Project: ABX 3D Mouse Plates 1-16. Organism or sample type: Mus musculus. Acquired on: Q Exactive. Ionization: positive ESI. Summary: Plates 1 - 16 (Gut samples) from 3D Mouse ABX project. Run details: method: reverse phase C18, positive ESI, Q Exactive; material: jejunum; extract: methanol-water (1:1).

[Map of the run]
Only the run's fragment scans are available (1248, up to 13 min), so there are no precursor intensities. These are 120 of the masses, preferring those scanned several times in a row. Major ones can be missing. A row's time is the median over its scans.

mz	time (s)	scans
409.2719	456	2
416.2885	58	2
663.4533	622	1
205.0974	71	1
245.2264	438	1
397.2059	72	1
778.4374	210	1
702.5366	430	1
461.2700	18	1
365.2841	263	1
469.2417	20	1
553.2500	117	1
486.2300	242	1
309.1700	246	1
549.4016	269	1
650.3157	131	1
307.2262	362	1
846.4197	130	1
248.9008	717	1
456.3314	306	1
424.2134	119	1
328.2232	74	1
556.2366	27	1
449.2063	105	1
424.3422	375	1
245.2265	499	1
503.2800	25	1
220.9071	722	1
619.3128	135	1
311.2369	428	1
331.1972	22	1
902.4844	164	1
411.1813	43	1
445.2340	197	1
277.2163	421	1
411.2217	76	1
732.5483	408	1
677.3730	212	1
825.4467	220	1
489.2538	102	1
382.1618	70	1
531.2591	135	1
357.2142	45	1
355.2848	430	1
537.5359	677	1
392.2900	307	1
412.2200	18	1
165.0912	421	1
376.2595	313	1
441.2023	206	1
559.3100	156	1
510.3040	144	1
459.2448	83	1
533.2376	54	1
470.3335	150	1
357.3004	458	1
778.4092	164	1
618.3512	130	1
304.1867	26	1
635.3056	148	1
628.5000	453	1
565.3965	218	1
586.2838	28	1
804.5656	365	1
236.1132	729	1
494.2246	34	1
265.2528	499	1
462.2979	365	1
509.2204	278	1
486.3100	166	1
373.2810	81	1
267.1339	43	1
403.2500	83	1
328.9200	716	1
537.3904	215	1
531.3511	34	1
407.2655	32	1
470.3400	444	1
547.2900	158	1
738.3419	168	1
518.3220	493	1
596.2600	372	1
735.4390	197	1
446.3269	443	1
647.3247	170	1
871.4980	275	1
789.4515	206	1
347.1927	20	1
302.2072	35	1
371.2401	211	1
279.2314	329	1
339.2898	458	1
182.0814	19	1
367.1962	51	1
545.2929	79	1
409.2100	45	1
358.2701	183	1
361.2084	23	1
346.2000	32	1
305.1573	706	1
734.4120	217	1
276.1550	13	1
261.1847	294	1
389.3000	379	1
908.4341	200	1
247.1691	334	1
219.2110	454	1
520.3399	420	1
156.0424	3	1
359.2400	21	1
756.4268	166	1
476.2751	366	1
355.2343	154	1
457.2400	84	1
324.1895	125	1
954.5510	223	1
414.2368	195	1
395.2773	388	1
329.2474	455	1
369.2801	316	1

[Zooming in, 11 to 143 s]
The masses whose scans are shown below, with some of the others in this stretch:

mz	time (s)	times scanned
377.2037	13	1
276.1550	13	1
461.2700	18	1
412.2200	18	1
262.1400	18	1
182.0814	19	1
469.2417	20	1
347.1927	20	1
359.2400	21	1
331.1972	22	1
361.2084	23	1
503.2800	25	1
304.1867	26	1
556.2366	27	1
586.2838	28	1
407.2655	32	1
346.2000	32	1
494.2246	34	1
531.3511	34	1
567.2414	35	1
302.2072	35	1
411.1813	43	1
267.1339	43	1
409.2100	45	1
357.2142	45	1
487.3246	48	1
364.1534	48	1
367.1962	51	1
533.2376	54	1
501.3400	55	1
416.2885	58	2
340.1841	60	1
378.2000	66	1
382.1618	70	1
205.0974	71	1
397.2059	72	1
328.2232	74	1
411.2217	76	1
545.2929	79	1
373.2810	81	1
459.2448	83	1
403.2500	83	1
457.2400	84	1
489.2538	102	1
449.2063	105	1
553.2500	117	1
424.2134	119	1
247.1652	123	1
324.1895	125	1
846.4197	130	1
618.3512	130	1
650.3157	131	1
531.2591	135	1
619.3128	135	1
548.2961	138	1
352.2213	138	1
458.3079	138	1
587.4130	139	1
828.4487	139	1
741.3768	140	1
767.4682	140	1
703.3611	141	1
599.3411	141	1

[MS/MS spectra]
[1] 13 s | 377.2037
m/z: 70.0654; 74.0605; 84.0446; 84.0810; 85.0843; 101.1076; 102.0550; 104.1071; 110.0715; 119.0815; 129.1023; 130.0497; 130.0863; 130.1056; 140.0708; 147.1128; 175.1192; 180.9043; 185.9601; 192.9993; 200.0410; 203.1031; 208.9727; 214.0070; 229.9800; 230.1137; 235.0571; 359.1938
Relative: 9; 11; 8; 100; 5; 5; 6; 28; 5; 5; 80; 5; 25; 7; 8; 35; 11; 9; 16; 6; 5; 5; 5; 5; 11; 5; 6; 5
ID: Ion C15H29N4O7+, likely [M+H]+ of C15H28N4O7; structure open. Confidence 0.93. Likely class: Polypeptides.
Assigned peaks:
  359.1938 = C15H27N4O6+ (loss of H2O)
  235.0571 = C7H11N2O7+
  230.1137 = C9H16N3O4+
  203.1031 = C8H15N2O4+
  175.1192 = C6H15N4O2+
  147.1128 = C6H15N2O2+
  140.0708 = C7H10NO2+
  130.0863 = C6H12NO2+
  130.0497 = C5H8NO3+
  119.0815 = C4H11N2O2+
  110.0715 = C5H8N3+
  104.1071 = C5H14NO+
  102.0550 = C4H8NO2+
  101.1076 = C5H13N2+
  84.0810 = C5H10N+
  84.0446 = C4H6NO+
  74.0605 = C3H8NO+
  70.0654 = C4H8N+

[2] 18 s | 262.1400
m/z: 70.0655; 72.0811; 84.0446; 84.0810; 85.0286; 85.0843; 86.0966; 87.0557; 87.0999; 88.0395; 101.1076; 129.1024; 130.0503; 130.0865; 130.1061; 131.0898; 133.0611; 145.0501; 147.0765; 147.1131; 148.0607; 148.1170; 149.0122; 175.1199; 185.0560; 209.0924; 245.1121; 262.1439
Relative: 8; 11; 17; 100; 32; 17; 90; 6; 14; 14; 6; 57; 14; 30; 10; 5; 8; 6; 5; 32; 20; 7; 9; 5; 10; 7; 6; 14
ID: Ion formula C10H20N3O5+; adduct and structure open. Confidence 1.00. Likely class: Carboxylic acids and derivatives.
Assigned peaks:
  209.0924 = C10H13N2O3+ (loss of 2 H2O + NH3)
  185.0560 = C7H9N2O4+
  148.0607 = C5H10NO4+
  147.1131 = C6H15N2O2+
  147.0765 = C5H11N2O3+
  145.0501 = C6H9O4+
  133.0611 = C4H9N2O3+
  130.0865 = C6H12NO2+
  130.0503 = C5H8NO3+
  101.1076 = C5H13N2+
  88.0395 = C3H6NO2+
  87.0557 = C3H7N2O+
  86.0966 = C5H12N+
  85.0286 = C4H5O2+
  84.0810 = C5H10N+
  84.0446 = C4H6NO+
  72.0811 = C4H10N+
  70.0655 = C4H8N+

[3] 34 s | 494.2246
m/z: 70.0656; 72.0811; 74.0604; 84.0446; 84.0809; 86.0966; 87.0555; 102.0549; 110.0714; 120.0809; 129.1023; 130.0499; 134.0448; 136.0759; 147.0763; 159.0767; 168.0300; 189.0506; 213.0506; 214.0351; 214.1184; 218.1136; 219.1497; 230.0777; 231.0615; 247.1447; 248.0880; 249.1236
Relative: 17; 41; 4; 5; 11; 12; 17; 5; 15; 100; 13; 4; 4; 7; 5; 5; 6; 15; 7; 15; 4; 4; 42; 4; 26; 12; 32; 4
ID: Ion formula C22H32N5O8+; adduct and structure open. Confidence 0.98. Likely class: Polypeptides.
Assigned peaks:
  248.0880 = C8H14N3O6+
  247.1447 = C14H19N2O2+
  231.0615 = C8H11N2O6+
  219.1497 = C13H19N2O+
  214.0351 = C8H8NO6+
  213.0506 = C8H9N2O5+
  189.0506 = C6H9N2O5+
  159.0767 = C6H11N2O3+
  147.0763 = C5H11N2O3+
  136.0759 = C8H10NO+
  130.0499 = C5H8NO3+
  120.0809 = C8H10N+
  110.0714 = C5H8N3+
  102.0549 = C4H8NO2+
  87.0555 = C3H7N2O+
  86.0966 = C5H12N+
  84.0809 = C5H10N+
  84.0446 = C4H6NO+
  72.0811 = C4H10N+
  70.0656 = C4H8N+

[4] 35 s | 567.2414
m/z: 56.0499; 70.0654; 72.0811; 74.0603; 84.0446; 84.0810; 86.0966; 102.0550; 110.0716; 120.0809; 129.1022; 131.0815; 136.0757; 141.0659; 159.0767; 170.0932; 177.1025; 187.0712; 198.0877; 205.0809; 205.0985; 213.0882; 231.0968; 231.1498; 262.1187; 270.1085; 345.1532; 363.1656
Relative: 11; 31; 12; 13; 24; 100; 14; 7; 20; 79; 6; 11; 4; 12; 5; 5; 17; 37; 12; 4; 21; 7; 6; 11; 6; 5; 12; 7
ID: Fragments with one fitting formula: 141.0659 C6H9N2O2+, 131.0815 C5H11N2O2+, 120.0809 C8H10N+, 110.0716 C5H8N3+, 102.0550 C4H8NO2+, 86.0966 C5H12N+, 84.0810 C5H10N+, 84.0446 C4H6NO+, 74.0603 C3H8NO+, 72.0811 C4H10N+, 70.0654 C4H8N+, 56.0499 C3H6N+. Often a marker: 120.0809 (phenylalanine immonium), 110.0716 (histidine immonium), 84.0810 (lysine or pipecolate immonium); isomers are possible.

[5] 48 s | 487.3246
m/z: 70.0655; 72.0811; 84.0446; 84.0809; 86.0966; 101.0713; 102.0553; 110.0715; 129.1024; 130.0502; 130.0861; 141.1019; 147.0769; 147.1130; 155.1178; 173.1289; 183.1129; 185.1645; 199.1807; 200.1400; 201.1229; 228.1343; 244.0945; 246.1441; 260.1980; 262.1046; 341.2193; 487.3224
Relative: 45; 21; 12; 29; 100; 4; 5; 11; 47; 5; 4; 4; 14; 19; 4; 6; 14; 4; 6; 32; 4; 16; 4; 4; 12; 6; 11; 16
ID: Ion C22H43N6O6+, likely [M+H]+ of C22H42N6O6; structure open. Confidence 0.98. Likely class: Polypeptides.
Assigned peaks:
  487.3224 = precursor
  341.2193 = C16H29N4O4+
  262.1046 = C9H16N3O6+
  260.1980 = C12H26N3O3+
  228.1343 = C10H18N3O3+
  200.1400 = C9H18N3O2+
  199.1807 = C11H23N2O+
  185.1645 = C10H21N2O+
  183.1129 = C9H15N2O2+
  173.1289 = C8H17N2O2+
  155.1178 = C8H15N2O+
  147.1130 = C6H15N2O2+
  147.0769 = C5H11N2O3+
  130.0502 = C5H8NO3+
  110.0715 = C5H8N3+
  102.0553 = C4H8NO2+
  86.0966 = C5H12N+
  84.0809 = C5H10N+
  84.0446 = C4H6NO+
  72.0811 = C4H10N+
  70.0655 = C4H8N+

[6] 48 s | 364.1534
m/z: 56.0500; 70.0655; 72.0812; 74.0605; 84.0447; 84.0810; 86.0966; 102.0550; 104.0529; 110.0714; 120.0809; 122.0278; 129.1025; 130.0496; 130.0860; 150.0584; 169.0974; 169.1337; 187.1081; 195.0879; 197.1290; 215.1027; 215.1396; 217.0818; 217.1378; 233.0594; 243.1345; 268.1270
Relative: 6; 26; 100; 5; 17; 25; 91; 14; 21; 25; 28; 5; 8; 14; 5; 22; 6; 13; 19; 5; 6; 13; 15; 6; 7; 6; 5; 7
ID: Ion C14H26N3O6S+, likely [M+H]+ of C14H25N3O6S; structure open. Confidence 0.97.
Assigned peaks:
  243.1345 = C11H19N2O4+
  233.0594 = C8H13N2O4S+
  217.1378 = C10H21N2OS+
  217.0818 = C8H13N2O5+
  215.1396 = C10H19N2O3+
  215.1027 = C9H15N2O4+
  197.1290 = C10H17N2O2+
  187.1081 = C8H15N2O3+
  169.1337 = C9H17N2O+
  169.0974 = C8H13N2O2+
  150.0584 = C5H12NO2S+
  130.0860 = C6H12NO2+
  130.0496 = C5H8NO3+
  122.0278 = C3H8NO2S+
  120.0809 = C8H10N+
  110.0714 = C5H8N3+
  104.0529 = C4H10NS+
  102.0550 = C4H8NO2+
  86.0966 = C5H12N+
  84.0810 = C5H10N+
  84.0447 = C4H6NO+
  74.0605 = C3H8NO+
  72.0812 = C4H10N+
  70.0655 = C4H8N+
  56.0500 = C3H6N+

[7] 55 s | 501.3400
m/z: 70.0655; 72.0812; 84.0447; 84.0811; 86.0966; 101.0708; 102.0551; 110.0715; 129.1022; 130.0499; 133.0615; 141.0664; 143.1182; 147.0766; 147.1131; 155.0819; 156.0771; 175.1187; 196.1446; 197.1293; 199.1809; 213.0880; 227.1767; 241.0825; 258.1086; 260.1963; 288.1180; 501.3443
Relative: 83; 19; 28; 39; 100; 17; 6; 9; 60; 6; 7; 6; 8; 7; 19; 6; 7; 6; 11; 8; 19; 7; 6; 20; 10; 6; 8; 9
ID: Ion C23H45N6O6+, likely [M+H]+ of C23H44N6O6; structure open. Confidence 0.94. Likely class: Polypeptides.
Candidates for C23H44N6O6 [M+H]+, with the chance of each:
  4% CCC(C)C(NC(=O)C(N)CCC(N)=O)C(=O)NC(CC(C)C)C(=O)NC(CCCCN)C(=O)O (in silico)
  4% CC(C)CC(NC(=O)C(N)CCC(N)=O)C(=O)NC(CC(C)C)C(=O)NC(CCCCN)C(=O)O (in silico)
  3% CCC(C)C(NC(=O)C(N)CCC(N)=O)C(=O)NC(C(=O)NC(CCCCN)C(=O)O)C(C)CC (in silico)
  89% something else
Assigned peaks:
  501.3443 = precursor
  260.1963 = C12H26N3O3+
  258.1086 = C10H16N3O5+
  241.0825 = C10H13N2O5+
  227.1767 = C12H23N2O2+
  199.1809 = C11H23N2O+
  197.1293 = C10H17N2O2+
  196.1446 = C10H18N3O+
  175.1187 = C6H15N4O2+
  156.0771 = C6H10N3O2+
  155.0819 = C7H11N2O2+
  147.1131 = C6H15N2O2+
  147.0766 = C5H11N2O3+
  143.1182 = C7H15N2O+
  141.0664 = C6H9N2O2+
  133.0615 = C4H9N2O3+
  130.0499 = C5H8NO3+
  110.0715 = C5H8N3+
  102.0551 = C4H8NO2+
  101.0708 = C4H9N2O+
  86.0966 = C5H12N+
  84.0811 = C5H10N+
  84.0447 = C4H6NO+
  72.0812 = C4H10N+
  70.0655 = C4H8N+

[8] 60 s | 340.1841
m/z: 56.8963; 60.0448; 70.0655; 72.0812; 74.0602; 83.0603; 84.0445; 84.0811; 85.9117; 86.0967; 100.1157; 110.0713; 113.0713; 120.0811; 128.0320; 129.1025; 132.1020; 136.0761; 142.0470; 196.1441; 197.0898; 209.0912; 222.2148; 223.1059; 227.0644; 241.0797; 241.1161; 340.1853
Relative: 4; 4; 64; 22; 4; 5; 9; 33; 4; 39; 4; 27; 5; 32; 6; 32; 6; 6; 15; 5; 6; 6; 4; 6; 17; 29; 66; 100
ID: Ion C14H27N3NaO5+, likely [M+Na]+ of C14H27N3O5; structure open. This ion alone may not settle the call. Confidence 0.92.
Assigned peaks:
  340.1853 = precursor
  241.1161 = C9H18N2NaO4+ (loss of C5H9NO)
  241.0797 = C8H14N2NaO5+ (loss of C6H13N)
  227.0644 = C7H12N2NaO5+
  223.1059 = C9H16N2NaO3+
  197.0898 = C7H14N2NaO3+
  196.1441 = C10H18N3O+
  136.0761 = C8H10NO+
  132.1020 = C6H14NO2+
  128.0320 = C3H7NNaO3+
  120.0811 = C8H10N+
  113.0713 = C5H9N2O+
  110.0713 = C5H8N3+
  86.0967 = C5H12N+
  84.0811 = C5H10N+
  84.0445 = C4H6NO+
  83.0603 = C4H7N2+
  74.0602 = C3H8NO+
  72.0812 = C4H10N+
  70.0655 = C4H8N+
  60.0448 = C2H6NO+

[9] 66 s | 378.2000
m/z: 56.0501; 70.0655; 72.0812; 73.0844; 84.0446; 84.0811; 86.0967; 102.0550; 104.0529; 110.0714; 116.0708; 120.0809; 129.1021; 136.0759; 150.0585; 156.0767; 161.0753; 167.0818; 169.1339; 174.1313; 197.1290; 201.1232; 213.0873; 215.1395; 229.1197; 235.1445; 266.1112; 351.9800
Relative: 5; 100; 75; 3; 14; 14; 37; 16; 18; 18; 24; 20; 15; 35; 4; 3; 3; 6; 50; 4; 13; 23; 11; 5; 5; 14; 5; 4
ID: Ion formula C17H29N3NaO5+; adduct and structure open. This ion alone may not settle the call. Confidence 0.93.
Assigned peaks:
  266.1112 = C10H17N3NaO4+
  235.1445 = C13H19N2O2+
  229.1197 = C13H18NaO2+
  215.1395 = C10H19N2O3+
  213.0873 = C9H13N2O4+
  201.1232 = C9H17N2O3+
  197.1290 = C10H17N2O2+
  169.1339 = C9H17N2O+
  167.0818 = C8H11N2O2+
  136.0759 = C8H10NO+
  120.0809 = C8H10N+
  116.0708 = C5H10NO2+
  110.0714 = C5H8N3+
  102.0550 = C4H8NO2+
  86.0967 = C5H12N+
  84.0811 = C5H10N+
  84.0446 = C4H6NO+
  72.0812 = C4H10N+
  70.0655 = C4H8N+
  56.0501 = C3H6N+

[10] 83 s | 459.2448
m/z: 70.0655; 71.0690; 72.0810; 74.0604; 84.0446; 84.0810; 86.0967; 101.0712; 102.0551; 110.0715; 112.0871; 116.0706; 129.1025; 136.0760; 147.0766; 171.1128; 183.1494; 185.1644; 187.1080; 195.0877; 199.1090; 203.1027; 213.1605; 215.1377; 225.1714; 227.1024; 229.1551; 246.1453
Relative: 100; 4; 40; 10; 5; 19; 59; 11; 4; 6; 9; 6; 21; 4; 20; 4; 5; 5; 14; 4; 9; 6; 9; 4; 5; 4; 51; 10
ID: Ion formula C20H35N4O8+; adduct and structure open. Confidence 0.99.
Assigned peaks:
  246.1453 = C10H20N3O4+
  229.1551 = C11H21N2O3+
  225.1714 = C11H21N4O+
  213.1605 = C11H21N2O2+
  203.1027 = C8H15N2O4+
  187.1080 = C8H15N2O3+
  185.1644 = C10H21N2O+
  183.1494 = C10H19N2O+
  147.0766 = C5H11N2O3+
  136.0760 = C8H10NO+
  116.0706 = C5H10NO2+
  112.0871 = C5H10N3+
  110.0715 = C5H8N3+
  102.0551 = C4H8NO2+
  101.0712 = C4H9N2O+
  86.0967 = C5H12N+
  84.0810 = C5H10N+
  84.0446 = C4H6NO+
  74.0604 = C3H8NO+
  72.0810 = C4H10N+
  70.0655 = C4H8N+

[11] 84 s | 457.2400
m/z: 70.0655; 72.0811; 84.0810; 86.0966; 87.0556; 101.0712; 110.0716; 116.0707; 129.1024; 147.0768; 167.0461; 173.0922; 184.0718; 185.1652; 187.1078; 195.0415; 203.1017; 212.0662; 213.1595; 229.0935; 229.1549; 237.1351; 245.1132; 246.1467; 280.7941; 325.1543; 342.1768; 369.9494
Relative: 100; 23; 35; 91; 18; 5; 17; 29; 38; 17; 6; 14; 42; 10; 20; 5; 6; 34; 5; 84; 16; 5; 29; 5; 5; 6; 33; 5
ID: Candidate ion formulas, none certain: C19H33N6O7+ 0.12. Fragments with one fitting formula: 173.0922 C7H13N2O3+, 147.0768 C5H11N2O3+, 116.0707 C5H10NO2+, 110.0716 C5H8N3+, 101.0712 C4H9N2O+, 87.0556 C3H7N2O+, 86.0966 C5H12N+, 84.0810 C5H10N+, 72.0811 C4H10N+, 70.0655 C4H8N+. Often a marker: 110.0716 (histidine immonium), 84.0810 (lysine or pipecolate immonium), 70.0655 (proline immonium); isomers are possible.

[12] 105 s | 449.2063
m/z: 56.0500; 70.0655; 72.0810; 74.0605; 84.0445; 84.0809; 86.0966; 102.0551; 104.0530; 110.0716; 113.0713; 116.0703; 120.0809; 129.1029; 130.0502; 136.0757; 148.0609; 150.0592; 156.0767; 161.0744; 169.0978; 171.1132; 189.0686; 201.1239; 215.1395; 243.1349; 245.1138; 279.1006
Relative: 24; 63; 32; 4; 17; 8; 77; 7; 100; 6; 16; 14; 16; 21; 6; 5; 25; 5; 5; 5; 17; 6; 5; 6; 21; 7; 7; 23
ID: Ion C18H33N4O7S+, likely [M+H]+ of C18H32N4O7S; structure open. Confidence 0.97. Likely class: Polypeptides.
Candidates for C18H32N4O7S [M+H]+, with the chance of each:
  16% CSCCC(NC(=O)CNC(=O)C(N)CC(C)C)C(=O)NC(CCC(=O)O)C(=O)O (in silico)
  4% CCC(C)C(N)C(=O)NCC(=O)NC(CCSC)C(=O)NC(CCC(=O)O)C(=O)O (in silico)
  80% something else
Assigned peaks:
  279.1006 = C10H19N2O5S+
  245.1138 = C10H17N2O5+
  243.1349 = C11H19N2O4+
  215.1395 = C10H19N2O3+
  201.1239 = C9H17N2O3+
  189.0686 = C7H13N2O2S+
  171.1132 = C8H15N2O2+
  169.0978 = C8H13N2O2+
  161.0744 = C6H13N2OS+
  156.0767 = C6H10N3O2+
  150.0592 = C5H12NO2S+
  148.0609 = C5H10NO4+
  136.0757 = C8H10NO+
  130.0502 = C5H8NO3+
  120.0809 = C8H10N+
  116.0703 = C5H10NO2+
  113.0713 = C5H9N2O+
  110.0716 = C5H8N3+
  104.0530 = C4H10NS+
  102.0551 = C4H8NO2+
  86.0966 = C5H12N+
  84.0809 = C5H10N+
  84.0445 = C4H6NO+
  74.0605 = C3H8NO+
  72.0810 = C4H10N+
  70.0655 = C4H8N+
  56.0500 = C3H6N+

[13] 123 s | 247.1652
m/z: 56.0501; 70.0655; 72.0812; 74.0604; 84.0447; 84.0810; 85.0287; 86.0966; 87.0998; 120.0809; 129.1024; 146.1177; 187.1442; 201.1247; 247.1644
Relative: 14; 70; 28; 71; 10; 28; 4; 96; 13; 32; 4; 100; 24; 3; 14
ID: Ion C11H23N2O4+, likely [M+H]+ of C11H22N2O4; structure open. Confidence 0.96. Likely class: Carboxylic acids and derivatives.
Candidates for C11H22N2O4 [M+H]+, with the chance of each:
  10% COC(=O)C(CC(C)C)NC(=O)C(N)C(C)O (in silico)
  3% CCC(C)C(NC(=O)C(N)C(C)O)C(=O)OC (in silico)
  87% something else
Assigned peaks:
  247.1644 = precursor
  187.1442 = C9H19N2O2+ (loss of C2H4O2)
  146.1177 = C7H16NO2+
  120.0809 = C8H10N+
  86.0966 = C5H12N+
  84.0810 = C5H10N+
  84.0447 = C4H6NO+
  74.0604 = C3H8NO+
  72.0812 = C4H10N+
  70.0655 = C4H8N+
  56.0501 = C3H6N+

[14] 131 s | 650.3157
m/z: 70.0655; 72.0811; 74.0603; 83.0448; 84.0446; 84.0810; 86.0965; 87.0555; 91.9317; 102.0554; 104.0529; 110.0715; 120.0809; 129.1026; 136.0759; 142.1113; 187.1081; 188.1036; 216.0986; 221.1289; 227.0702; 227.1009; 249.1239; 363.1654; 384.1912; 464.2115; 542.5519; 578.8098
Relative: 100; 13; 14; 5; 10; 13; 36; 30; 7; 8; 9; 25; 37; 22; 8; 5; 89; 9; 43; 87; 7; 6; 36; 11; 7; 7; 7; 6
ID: Candidate ion formulas, none certain: C28H48N3O14+ 0.14. Fragments with one fitting formula: 136.0759 C8H10NO+, 120.0809 C8H10N+, 110.0715 C5H8N3+, 102.0554 C4H8NO2+, 87.0555 C3H7N2O+, 86.0965 C5H12N+, 84.0810 C5H10N+, 84.0446 C4H6NO+, 74.0603 C3H8NO+, 72.0811 C4H10N+, 70.0655 C4H8N+. Often a marker: 120.0809 (phenylalanine immonium), 110.0715 (histidine immonium), 86.0965 (leucine or isoleucine immonium); isomers are possible.

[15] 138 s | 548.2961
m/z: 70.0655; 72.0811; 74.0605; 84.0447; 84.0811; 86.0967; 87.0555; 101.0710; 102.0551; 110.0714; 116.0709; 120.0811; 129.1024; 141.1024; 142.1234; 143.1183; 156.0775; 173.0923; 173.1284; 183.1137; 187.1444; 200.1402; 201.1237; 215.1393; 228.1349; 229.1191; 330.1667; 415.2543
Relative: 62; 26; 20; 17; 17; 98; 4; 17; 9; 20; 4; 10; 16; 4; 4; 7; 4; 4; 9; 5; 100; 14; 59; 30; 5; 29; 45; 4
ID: Candidate ion formulas, none certain: C28H42N3O8+ 0.33. Fragments with one fitting formula: 173.1284 C8H17N2O2+, 143.1183 C7H15N2O+, 120.0811 C8H10N+, 110.0714 C5H8N3+, 102.0551 C4H8NO2+, 101.0710 C4H9N2O+, 86.0967 C5H12N+, 84.0811 C5H10N+, 84.0447 C4H6NO+, 74.0605 C3H8NO+, 72.0811 C4H10N+, 70.0655 C4H8N+. Often a marker: 110.0714 (histidine immonium), 86.0967 (leucine or isoleucine immonium), 84.0811 (lysine or pipecolate immonium); isomers are possible.

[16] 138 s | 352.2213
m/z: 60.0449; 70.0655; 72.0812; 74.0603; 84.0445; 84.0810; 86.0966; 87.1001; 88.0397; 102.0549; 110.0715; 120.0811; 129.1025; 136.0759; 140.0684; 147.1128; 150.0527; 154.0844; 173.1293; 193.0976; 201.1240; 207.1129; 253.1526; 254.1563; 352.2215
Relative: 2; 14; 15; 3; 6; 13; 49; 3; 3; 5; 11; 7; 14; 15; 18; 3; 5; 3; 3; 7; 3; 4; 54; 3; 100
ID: Ion C16H31N3NaO4+, likely [M+Na]+ of C16H31N3O4; structure open. Confidence 0.86.
Assigned peaks:
  352.2215 = precursor
  253.1526 = C11H22N2NaO3+ (loss of C5H9NO)
  201.1240 = C9H17N2O3+
  193.0976 = C10H13N2O2+
  154.0844 = C6H13NNaO2+
  150.0527 = C6H9NNaO2+
  147.1128 = C6H15N2O2+
  140.0684 = C5H11NNaO2+
  136.0759 = C8H10NO+
  120.0811 = C8H10N+
  110.0715 = C5H8N3+
  102.0549 = C4H8NO2+
  88.0397 = C3H6NO2+
  86.0966 = C5H12N+
  84.0810 = C5H10N+
  84.0445 = C4H6NO+
  74.0603 = C3H8NO+
  72.0812 = C4H10N+
  70.0655 = C4H8N+

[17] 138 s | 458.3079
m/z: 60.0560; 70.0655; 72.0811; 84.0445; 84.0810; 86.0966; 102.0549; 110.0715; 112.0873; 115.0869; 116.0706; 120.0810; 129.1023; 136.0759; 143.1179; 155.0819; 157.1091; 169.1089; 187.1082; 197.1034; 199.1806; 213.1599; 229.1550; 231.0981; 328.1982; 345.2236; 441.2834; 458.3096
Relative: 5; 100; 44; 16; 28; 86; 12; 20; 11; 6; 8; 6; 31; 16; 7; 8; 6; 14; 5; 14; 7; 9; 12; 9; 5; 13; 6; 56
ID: Tentative composition C20H40N7O5+. Confidence 0.72.
Assigned peaks:
  458.3096 = precursor
  441.2834 = C20H37N6O5+ (loss of NH3)
  345.2236 = C14H29N6O4+
  328.1982 = C14H26N5O4+
  231.0981 = C9H15N2O5+
  229.1550 = C11H21N2O3+
  213.1599 = C11H21N2O2+
  199.1806 = C11H23N2O+
  197.1034 = C8H13N4O2+
  187.1082 = C8H15N2O3+
  169.1089 = C7H13N4O+
  157.1091 = C6H13N4O+
  155.0819 = C7H11N2O2+
  143.1179 = C7H15N2O+
  136.0759 = C8H10NO+
  120.0810 = C8H10N+
  116.0706 = C5H10NO2+
  115.0869 = C5H11N2O+
  112.0873 = C5H10N3+
  110.0715 = C5H8N3+
  102.0549 = C4H8NO2+
  86.0966 = C5H12N+
  84.0810 = C5H10N+
  84.0445 = C4H6NO+
  72.0811 = C4H10N+
  70.0655 = C4H8N+

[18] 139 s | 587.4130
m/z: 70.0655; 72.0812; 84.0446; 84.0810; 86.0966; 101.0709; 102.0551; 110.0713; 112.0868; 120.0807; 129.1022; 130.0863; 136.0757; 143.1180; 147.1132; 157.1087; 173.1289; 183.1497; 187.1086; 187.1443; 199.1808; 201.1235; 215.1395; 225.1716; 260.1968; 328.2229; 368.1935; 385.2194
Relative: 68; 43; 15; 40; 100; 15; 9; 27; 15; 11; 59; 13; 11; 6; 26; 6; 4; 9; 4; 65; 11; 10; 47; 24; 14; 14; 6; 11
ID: Ion C28H55N6O7+, likely [M+H]+ of C28H54N6O7; structure open. Confidence 0.95. Likely class: Carboxylic acids and derivatives.
Assigned peaks:
  385.2194 = C16H29N6O5+
  328.2229 = C16H30N3O4+
  260.1968 = C12H26N3O3+
  225.1716 = C11H21N4O+
  215.1395 = C10H19N2O3+
  201.1235 = C9H17N2O3+
  199.1808 = C11H23N2O+
  187.1443 = C9H19N2O2+
  187.1086 = C8H15N2O3+
  183.1497 = C10H19N2O+
  173.1289 = C8H17N2O2+
  157.1087 = C6H13N4O+
  147.1132 = C6H15N2O2+
  143.1180 = C7H15N2O+
  136.0757 = C8H10NO+
  130.0863 = C6H12NO2+
  120.0807 = C8H10N+
  112.0868 = C5H10N3+
  110.0713 = C5H8N3+
  102.0551 = C4H8NO2+
  101.0709 = C4H9N2O+
  86.0966 = C5H12N+
  84.0810 = C5H10N+
  84.0446 = C4H6NO+
  72.0812 = C4H10N+
  70.0655 = C4H8N+

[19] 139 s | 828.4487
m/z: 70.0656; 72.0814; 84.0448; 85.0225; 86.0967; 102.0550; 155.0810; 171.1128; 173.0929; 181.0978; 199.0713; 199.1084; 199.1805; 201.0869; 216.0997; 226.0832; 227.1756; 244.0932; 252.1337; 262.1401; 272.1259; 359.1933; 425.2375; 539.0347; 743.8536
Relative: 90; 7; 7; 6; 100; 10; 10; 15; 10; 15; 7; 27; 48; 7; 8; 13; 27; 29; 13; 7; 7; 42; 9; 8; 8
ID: Tentative composition C36H62N9O13+. Confidence 0.71. Likely class: Polypeptides.
Assigned peaks:
  272.1259 = C12H14N7O+
  262.1401 = C10H20N3O5+
  252.1337 = C12H18N3O3+
  244.0932 = C9H14N3O5+
  227.1756 = C12H23N2O2+
  216.0997 = C9H10N7+
  201.0869 = C8H13N2O4+
  199.1805 = C11H23N2O+
  199.1084 = C9H15N2O3+
  199.0713 = C8H11N2O4+
  181.0978 = C9H13N2O2+
  173.0929 = C7H13N2O3+
  171.1128 = C8H15N2O2+
  155.0810 = C7H11N2O2+
  102.0550 = C4H8NO2+
  86.0967 = C5H12N+
  84.0448 = C4H6NO+
  72.0814 = C4H10N+
  70.0656 = C4H8N+

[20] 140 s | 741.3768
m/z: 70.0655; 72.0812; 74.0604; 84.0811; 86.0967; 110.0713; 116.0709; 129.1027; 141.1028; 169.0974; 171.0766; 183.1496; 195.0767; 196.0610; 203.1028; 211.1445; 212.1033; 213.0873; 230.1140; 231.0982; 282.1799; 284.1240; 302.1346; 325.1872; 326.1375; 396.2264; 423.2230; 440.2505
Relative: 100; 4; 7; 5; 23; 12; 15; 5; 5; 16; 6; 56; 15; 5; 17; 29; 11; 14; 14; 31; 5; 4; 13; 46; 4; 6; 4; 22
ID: Ion C32H53N8O12+, likely [M+H]+ of C32H52N8O12; structure open. Confidence 0.71.
Candidates for C32H52N8O12 [M+H]+, with the chance of each:
  12% CC(C)CC(NC(=O)C1CCCN1C(=O)C(C)NC(=O)C(CCC(=O)O)NC(=O)C(N)C(C)O)C(=O)NC(CC(N)=O)C(=O)N1CCCC1C(=O)O (in silico)
  88% something else
Assigned peaks:
  302.1346 = C12H20N3O6+
  231.0982 = C9H15N2O5+
  230.1140 = C9H16N3O4+
  213.0873 = C9H13N2O4+
  212.1033 = C9H14N3O3+
  211.1445 = C11H19N2O2+
  203.1028 = C8H15N2O4+
  196.0610 = C9H10NO4+
  195.0767 = C9H11N2O3+
  183.1496 = C10H19N2O+
  171.0766 = C7H11N2O3+
  169.0974 = C8H13N2O2+
  141.1028 = C7H13N2O+
  116.0709 = C5H10NO2+
  110.0713 = C5H8N3+
  86.0967 = C5H12N+
  84.0811 = C5H10N+
  74.0604 = C3H8NO+
  72.0812 = C4H10N+
  70.0655 = C4H8N+

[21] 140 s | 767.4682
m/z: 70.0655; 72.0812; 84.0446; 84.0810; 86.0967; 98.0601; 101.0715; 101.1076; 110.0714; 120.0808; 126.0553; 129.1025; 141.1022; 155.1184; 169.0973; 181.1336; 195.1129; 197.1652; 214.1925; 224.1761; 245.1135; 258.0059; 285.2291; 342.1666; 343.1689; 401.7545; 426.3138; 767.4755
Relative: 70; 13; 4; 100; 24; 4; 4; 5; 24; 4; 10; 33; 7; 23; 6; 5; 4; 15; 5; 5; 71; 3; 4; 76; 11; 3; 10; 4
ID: Ion C36H63N8O10+, likely [M+H]+ of C36H62N8O10; structure open. Confidence 0.77.
Assigned peaks:
  767.4755 = precursor
  285.2291 = C14H29N4O2+
  245.1135 = C10H17N2O5+
  224.1761 = C12H22N3O+
  214.1925 = C11H24N3O+
  197.1652 = C11H21N2O+
  195.1129 = C10H15N2O2+
  181.1336 = C10H17N2O+
  169.0973 = C8H13N2O2+
  155.1184 = C8H15N2O+
  141.1022 = C7H13N2O+
  126.0553 = C6H8NO2+
  120.0808 = C8H10N+
  110.0714 = C5H8N3+
  101.1076 = C5H13N2+
  86.0967 = C5H12N+
  84.0810 = C5H10N+
  72.0812 = C4H10N+
  70.0655 = C4H8N+

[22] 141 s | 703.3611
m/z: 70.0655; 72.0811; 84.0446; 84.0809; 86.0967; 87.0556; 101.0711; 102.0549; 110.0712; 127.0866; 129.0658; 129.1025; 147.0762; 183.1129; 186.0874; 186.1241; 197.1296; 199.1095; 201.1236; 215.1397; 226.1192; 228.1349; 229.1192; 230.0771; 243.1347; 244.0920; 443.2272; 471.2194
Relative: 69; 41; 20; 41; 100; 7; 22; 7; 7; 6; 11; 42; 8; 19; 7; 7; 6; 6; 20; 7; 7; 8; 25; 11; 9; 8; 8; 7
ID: Tentative composition C29H51N8O12+. This ion alone may not settle the call. Confidence 0.56.
Assigned peaks:
  230.0771 = C8H12N3O5+
  228.1349 = C10H18N3O3+
  226.1192 = C10H16N3O3+
  215.1397 = C10H19N2O3+
  201.1236 = C9H17N2O3+
  197.1296 = C10H17N2O2+
  186.1241 = C8H16N3O2+
  186.0874 = C7H12N3O3+
  183.1129 = C9H15N2O2+
  147.0762 = C5H11N2O3+
  129.0658 = C5H9N2O2+
  127.0866 = C6H11N2O+
  110.0712 = C5H8N3+
  102.0549 = C4H8NO2+
  101.0711 = C4H9N2O+
  87.0556 = C3H7N2O+
  86.0967 = C5H12N+
  84.0809 = C5H10N+
  84.0446 = C4H6NO+
  72.0811 = C4H10N+
  70.0655 = C4H8N+

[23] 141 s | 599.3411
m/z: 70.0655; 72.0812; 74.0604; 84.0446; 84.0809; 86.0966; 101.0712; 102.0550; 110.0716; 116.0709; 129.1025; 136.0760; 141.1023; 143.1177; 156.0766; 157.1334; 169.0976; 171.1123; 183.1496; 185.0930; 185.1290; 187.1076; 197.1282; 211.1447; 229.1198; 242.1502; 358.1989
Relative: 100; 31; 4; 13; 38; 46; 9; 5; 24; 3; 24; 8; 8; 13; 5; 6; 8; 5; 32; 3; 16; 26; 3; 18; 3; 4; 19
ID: Tentative composition C27H47N6O9+. Confidence 0.67.
Assigned peaks:
  211.1447 = C11H19N2O2+
  187.1076 = C8H15N2O3+
  185.1290 = C9H17N2O2+
  183.1496 = C10H19N2O+
  171.1123 = C8H15N2O2+
  169.0976 = C8H13N2O2+
  157.1334 = C8H17N2O+
  156.0766 = C6H10N3O2+
  143.1177 = C7H15N2O+
  141.1023 = C7H13N2O+
  136.0760 = C8H10NO+
  110.0716 = C5H8N3+
  102.0550 = C4H8NO2+
  101.0712 = C4H9N2O+
  86.0966 = C5H12N+
  84.0809 = C5H10N+
  84.0446 = C4H6NO+
  72.0812 = C4H10N+
  70.0655 = C4H8N+

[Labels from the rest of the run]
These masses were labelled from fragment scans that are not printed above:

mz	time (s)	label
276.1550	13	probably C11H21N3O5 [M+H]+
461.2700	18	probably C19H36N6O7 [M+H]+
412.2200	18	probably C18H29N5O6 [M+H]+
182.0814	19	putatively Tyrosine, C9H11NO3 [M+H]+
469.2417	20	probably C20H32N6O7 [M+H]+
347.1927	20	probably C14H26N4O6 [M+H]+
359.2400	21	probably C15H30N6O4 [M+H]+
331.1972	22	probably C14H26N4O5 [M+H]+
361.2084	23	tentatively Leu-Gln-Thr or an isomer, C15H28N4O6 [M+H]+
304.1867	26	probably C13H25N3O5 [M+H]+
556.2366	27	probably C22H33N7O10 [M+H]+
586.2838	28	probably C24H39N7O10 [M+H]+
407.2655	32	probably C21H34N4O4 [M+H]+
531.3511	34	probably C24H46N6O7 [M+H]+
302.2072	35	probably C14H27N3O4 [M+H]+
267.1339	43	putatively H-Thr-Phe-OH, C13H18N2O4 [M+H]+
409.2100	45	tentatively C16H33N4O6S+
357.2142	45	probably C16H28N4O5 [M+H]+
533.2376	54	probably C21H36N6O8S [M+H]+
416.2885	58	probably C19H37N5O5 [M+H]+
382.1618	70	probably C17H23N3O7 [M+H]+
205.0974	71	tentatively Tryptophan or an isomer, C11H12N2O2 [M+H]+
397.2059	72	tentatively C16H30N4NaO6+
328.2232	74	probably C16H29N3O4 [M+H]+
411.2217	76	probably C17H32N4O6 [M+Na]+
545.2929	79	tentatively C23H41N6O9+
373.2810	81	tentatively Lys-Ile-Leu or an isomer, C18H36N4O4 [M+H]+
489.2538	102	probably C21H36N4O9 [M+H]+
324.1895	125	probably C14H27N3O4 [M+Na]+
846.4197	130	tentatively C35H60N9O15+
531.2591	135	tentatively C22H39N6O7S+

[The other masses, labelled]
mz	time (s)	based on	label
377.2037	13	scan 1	probably C15H28N4O7 [M+H]+
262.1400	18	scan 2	C10H20N3O5+
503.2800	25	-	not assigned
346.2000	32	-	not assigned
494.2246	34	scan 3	C22H32N5O8+
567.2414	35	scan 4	not assigned
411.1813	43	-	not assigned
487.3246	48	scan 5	probably C22H42N6O6 [M+H]+
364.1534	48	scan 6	probably C14H25N3O6S [M+H]+
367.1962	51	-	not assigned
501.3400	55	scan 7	probably C23H44N6O6 [M+H]+
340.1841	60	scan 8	probably C14H27N3O5 [M+Na]+
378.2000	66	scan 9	probably C17H29N3NaO5+
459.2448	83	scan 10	C20H35N4O8+
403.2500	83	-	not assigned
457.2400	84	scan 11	not assigned
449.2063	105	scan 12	probably C18H32N4O7S [M+H]+
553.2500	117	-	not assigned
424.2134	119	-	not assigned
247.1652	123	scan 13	probably C11H22N2O4 [M+H]+
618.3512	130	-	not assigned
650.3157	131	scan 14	not assigned
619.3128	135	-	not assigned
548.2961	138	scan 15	not assigned
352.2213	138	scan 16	probably C16H31N3O4 [M+Na]+
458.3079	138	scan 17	tentatively C20H40N7O5+
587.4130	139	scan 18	probably C28H54N6O7 [M+H]+
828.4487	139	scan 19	tentatively C36H62N9O13+
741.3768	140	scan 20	probably C32H52N8O12 [M+H]+
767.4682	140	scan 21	probably C36H62N8O10 [M+H]+
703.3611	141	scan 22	tentatively C29H51N8O12+
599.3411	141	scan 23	tentatively C27H47N6O9+